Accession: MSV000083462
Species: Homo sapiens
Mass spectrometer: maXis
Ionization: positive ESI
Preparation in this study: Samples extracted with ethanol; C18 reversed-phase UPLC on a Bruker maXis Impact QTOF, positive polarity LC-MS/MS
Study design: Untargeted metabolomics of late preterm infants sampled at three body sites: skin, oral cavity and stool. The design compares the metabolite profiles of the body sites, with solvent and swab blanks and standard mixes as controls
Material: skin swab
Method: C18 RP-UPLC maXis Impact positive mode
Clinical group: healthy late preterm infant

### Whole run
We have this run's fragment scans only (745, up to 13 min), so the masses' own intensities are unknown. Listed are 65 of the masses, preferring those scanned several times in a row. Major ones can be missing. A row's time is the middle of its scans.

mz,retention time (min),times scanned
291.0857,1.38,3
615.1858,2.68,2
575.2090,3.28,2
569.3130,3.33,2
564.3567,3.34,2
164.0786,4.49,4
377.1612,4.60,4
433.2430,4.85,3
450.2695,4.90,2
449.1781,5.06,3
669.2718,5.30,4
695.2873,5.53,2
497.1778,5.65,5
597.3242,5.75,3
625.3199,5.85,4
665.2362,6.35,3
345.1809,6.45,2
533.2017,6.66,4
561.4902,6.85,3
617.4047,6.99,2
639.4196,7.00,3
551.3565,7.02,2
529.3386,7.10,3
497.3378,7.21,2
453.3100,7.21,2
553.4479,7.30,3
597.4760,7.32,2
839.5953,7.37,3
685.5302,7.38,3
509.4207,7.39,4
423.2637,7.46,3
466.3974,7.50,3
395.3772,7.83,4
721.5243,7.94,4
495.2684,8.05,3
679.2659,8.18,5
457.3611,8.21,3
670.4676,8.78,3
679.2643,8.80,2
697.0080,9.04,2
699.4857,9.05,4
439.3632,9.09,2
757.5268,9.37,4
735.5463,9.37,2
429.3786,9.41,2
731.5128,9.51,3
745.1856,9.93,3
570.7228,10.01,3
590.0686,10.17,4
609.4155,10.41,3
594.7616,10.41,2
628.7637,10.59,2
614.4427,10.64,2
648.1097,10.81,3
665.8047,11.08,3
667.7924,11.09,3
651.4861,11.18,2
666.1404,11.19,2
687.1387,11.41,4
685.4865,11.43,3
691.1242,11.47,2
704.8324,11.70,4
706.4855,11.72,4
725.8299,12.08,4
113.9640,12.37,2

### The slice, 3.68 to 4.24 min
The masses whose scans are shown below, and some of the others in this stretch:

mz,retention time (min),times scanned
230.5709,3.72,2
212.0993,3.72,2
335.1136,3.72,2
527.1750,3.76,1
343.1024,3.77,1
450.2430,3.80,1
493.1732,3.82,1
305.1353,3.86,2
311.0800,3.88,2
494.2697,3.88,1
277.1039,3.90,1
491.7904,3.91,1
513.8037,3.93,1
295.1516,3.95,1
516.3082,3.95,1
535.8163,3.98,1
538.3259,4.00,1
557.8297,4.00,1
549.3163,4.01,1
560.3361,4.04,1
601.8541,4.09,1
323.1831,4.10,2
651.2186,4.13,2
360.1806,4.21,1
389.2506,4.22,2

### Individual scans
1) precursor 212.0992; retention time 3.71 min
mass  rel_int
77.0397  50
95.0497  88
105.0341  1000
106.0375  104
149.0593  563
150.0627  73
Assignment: Tentatively 2-(2-Hydroxyethoxy)ethyl benzoate, O=C(OCCOCCO)c1ccccc1 (C11H14O4, [M+H]+). Likely class: Benzene and substituted derivatives. What was isolated is the M+1 isotope of that ion.

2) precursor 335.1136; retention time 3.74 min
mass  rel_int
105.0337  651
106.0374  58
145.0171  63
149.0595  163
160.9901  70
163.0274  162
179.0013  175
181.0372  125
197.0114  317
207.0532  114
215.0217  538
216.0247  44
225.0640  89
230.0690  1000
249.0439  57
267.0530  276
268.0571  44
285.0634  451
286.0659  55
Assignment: Reads as metal adduct ion.

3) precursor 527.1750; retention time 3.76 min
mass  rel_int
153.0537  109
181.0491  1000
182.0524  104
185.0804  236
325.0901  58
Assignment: [M+H]+ of C24H30O13; a weak lead is COc1cc(C(=O)OCC2OC(Oc3cc(OC)c(OC)c(OC)c3)C(O)C(O)C2O)cc(OC)c1O or something close to it. Likely class: Tannins.
Chance of each structure for C24H30O13 [M+H]+:
- COc1cc(C(=O)OCC2OC(Oc3cc(OC)c(OC)c(OC)c3)C(O)C(O)C2O)cc(OC)c1O 12%
- COc1cc(OC)c(OC2OC(COC(=O)c3cc(OC)c(O)c(OC)c3)C(O)C(O)C2O)c(OC)c1 (in silico) 4%
- none of these 84%
Annotated peaks:
- 325.0901 C15H17O8+
- 185.0804 C9H13O4+
- 181.0491 C9H9O4+
- 153.0537 C8H9O3+

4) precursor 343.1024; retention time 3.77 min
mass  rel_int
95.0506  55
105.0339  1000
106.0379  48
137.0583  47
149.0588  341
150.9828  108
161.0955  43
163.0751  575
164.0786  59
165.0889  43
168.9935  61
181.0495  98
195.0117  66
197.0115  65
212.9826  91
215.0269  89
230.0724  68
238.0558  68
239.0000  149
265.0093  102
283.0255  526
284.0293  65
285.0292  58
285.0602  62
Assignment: [M+H-H2O]+ of C15H20O10; a weak lead is COc1cc(C(=O)OCC2OC(O)C(O)C(O)C2O)cc(OC)c1O or something close to it. A better scan would help confirm this.
Chance of each structure for C15H20O10 [M+H-H2O]+:
- COc1cc(C(=O)OCC2OC(O)C(O)C(O)C2O)cc(OC)c1O 24%
- Benzoic acid + 1O, 2MeO, O-Hex, COc1cc(C(=O)OC2OC(CO)C(O)C(O)C2O)cc(OC)c1O 7%
- COc1cc(C(=O)OC2C(O)OC(CO)C(O)C2O)cc(OC)c1O 4%
- COc1cc(C(=O)OC2C(O)C(O)OC(CO)C2O)cc(OC)c1O (in silico) 3%
- none of these 62%
Annotated peaks:
- 285.0602 C12H13O8+
- 195.0117 C5H7O8+
- 181.0495 C9H9O4+
- 163.0751 C10H11O2+
- 161.0955 C11H13O+
- 149.0588 C9H9O2+
- 137.0583 C8H9O2+
- 105.0339 C7H5O+
- 95.0506 C6H7O+

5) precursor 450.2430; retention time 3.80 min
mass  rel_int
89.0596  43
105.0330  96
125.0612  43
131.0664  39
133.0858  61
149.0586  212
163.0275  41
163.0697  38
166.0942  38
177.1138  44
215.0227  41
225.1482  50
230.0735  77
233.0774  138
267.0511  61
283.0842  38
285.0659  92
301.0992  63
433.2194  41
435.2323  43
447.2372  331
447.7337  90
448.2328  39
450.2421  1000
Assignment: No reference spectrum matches. No confident formula. Mass differences fit NH3 to 433.2194. Fragments with one fitting formula: 89.0596 C4H9O2+.

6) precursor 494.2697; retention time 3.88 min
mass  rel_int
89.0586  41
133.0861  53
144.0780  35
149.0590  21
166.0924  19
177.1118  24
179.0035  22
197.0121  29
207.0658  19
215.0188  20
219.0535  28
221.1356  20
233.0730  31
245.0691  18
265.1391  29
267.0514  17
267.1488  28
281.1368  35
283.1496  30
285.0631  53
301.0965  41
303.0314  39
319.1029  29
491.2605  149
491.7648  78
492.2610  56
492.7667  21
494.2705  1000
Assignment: Ion formula probably C24H41NNaO8+. Another ion of the same compound would help confirm this.
Annotated peaks:
- 494.2705 C24H41NNaO8+ (precursor)
- 285.0631 C12H13O8+
- 283.1496 C13H24NaO5+
- 267.0514 C12H11O7+
- 265.1391 C13H22NaO4+
- 207.0658 C11H11O4+
- 177.1118 C8H17O4+
- 144.0780 C8H11NNa+
- 133.0861 C6H13O3+
- 89.0586 C4H9O2+

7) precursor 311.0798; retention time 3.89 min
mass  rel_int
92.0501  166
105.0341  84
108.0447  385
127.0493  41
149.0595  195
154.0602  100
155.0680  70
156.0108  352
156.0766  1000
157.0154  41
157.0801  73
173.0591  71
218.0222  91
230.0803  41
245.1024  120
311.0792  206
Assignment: [M+H]+ of C12H14N4O4S, probably Sulfadimethoxine, COc1cc(NS(=O)(=O)c2ccc(N)cc2)nc(OC)n1. Likely class: Benzene and substituted derivatives.
Chance of each structure for C12H14N4O4S [M+H]+:
- Sulfadimethoxine, COc1cc(NS(=O)(=O)c2ccc(N)cc2)nc(OC)n1 78%
- sulphamoprine, COc1cc(OC)nc(NS(=O)(=O)c2ccc(N)cc2)n1 9%
- Sulfadoxine, COc1ncnc(NS(=O)(=O)c2ccc(N)cc2)c1OC 5%
- none of these 8%
Annotated peaks:
- 311.0792 C12H15N4O4S+ (precursor)
- 245.1024 C12H13N4O2+
- 156.0766 C6H10N3O2+ from *Nc1cc(OC)nc(OC)n1
- 156.0108 C6H6NO2S+ from *S(=O)(=O)c1ccc(N)cc1
- 154.0602 C6H8N3O2+ from *Nc1cc(OC)nc(OC)n1
- 149.0595 C9H9O2+
- 127.0493 C5H7N2O2+
- 108.0447 C6H6NO+
- 105.0341 C7H5O+
- 92.0501 C6H6N+ from *c1ccc(N)cc1

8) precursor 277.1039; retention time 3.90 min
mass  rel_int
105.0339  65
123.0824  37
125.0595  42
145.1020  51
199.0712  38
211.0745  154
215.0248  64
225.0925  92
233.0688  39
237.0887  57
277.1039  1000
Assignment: Ion formula probably C13H18NaO5+. A better scan would help confirm this.
Annotated peaks:
- 277.1039 C13H18NaO5+ (precursor)
- 199.0712 C11H12NaO2+
- 145.1020 C11H13+
- 125.0595 C7H9O2+
- 123.0824 C8H11O+
- 105.0339 C7H5O+

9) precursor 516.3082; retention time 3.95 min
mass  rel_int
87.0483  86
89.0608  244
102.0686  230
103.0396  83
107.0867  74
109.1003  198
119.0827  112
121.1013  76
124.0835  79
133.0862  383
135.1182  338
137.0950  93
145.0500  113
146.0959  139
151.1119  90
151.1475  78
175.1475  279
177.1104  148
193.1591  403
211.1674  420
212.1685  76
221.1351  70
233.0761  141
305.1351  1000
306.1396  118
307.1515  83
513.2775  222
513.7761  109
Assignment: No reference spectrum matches. No confident formula. Fragments with one fitting formula: 135.1182 C10H15+, 107.0867 C8H11+, 89.0608 C4H9O2+.

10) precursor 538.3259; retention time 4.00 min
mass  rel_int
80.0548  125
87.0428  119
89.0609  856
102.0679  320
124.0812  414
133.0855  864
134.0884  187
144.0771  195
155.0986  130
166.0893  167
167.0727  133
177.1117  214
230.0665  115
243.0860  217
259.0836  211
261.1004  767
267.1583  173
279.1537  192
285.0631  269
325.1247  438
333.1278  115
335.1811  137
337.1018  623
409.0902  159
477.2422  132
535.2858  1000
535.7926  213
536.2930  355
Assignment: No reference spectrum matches. No confident formula. Fragments with one fitting formula: 89.0609 C4H9O2+, 87.0428 C4H7O2+.

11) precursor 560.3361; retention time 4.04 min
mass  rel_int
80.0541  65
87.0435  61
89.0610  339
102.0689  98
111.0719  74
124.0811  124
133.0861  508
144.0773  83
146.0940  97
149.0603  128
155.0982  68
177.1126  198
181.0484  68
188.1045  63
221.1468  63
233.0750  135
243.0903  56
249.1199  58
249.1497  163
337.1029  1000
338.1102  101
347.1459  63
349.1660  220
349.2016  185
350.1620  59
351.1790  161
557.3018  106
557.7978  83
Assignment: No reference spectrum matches. No confident formula. Fragments with one fitting formula: 89.0610 C4H9O2+, 87.0435 C4H7O2+.

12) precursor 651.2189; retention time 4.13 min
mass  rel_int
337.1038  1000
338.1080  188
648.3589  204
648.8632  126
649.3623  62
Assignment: Ion formula probably C36H36NaO10+.

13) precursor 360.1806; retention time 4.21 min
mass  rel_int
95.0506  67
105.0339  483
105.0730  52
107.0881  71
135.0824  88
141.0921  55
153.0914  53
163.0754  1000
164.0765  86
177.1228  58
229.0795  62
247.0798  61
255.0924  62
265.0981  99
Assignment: Tentatively Di(propylene glycol) dibenzoate, CC(COCC(C)OC(=O)c1ccccc1)OC(=O)c1ccccc1 (C20H22O5, [M+NH4]+). Likely class: Benzene and substituted derivatives.
Chance of each structure for C20H22O5 [M+NH4]+:
- Di(propylene glycol) dibenzoate, CC(COCC(C)OC(=O)c1ccccc1)OC(=O)c1ccccc1 60%
- 2-(2-benzoyloxypropoxy)propyl benzoate, CC(COC(=O)c1ccccc1)OCC(C)OC(=O)c1ccccc1 14%
- 2-(1-benzoyloxypropan-2-yloxy)propyl benzoate, CC(COC(=O)c1ccccc1)OC(C)COC(=O)c1ccccc1 6%
- 3-(3-benzoyloxypropoxy)propyl benzoate, O=C(OCCCOCCCOC(=O)c1ccccc1)c1ccccc1 4%
- none of these 16%
Annotated peaks:
- 163.0754 C10H11O2+
- 153.0914 C9H13O2+
- 141.0921 C8H13O2+
- 135.0824 C9H11O+
- 105.0339 C7H5O+
- 95.0506 C6H7O+

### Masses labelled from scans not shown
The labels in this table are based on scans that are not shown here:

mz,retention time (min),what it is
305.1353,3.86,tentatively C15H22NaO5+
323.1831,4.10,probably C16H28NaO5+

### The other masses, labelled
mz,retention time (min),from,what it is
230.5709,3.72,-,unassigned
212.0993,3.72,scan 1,perhaps an isotope peak of C11H15O4+
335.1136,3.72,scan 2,probably a metal adduct ion
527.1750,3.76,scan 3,"tentatively COc1cc(C(=O)OCC2OC(Oc3cc(OC)c(OC)c(OC)c3)C(O)C(O)C2O)cc(OC)c1O or an isomer, C24H30O13 [M+H]+"
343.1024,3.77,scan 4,"tentatively COc1cc(C(=O)OCC2OC(O)C(O)C(O)C2O)cc(OC)c1O or an isomer, C15H20O10 [M+H-H2O]+"
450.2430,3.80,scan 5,unassigned
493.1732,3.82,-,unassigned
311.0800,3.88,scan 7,"likely Sulfadimethoxine, C12H14N4O4S [M+H]+, often an added standard"
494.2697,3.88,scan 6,tentatively C24H41NNaO8+
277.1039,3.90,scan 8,tentatively C13H18NaO5+
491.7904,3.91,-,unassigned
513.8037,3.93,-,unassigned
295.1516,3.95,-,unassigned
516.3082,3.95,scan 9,unassigned
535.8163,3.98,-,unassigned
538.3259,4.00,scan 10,unassigned
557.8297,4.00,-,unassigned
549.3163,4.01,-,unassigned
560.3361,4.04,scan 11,unassigned
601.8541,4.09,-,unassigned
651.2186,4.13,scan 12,tentatively C36H36NaO10+
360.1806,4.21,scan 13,"tentatively Di(propylene glycol) dibenzoate, C20H22O5 [M+NH4]+, usually a lab contaminant"
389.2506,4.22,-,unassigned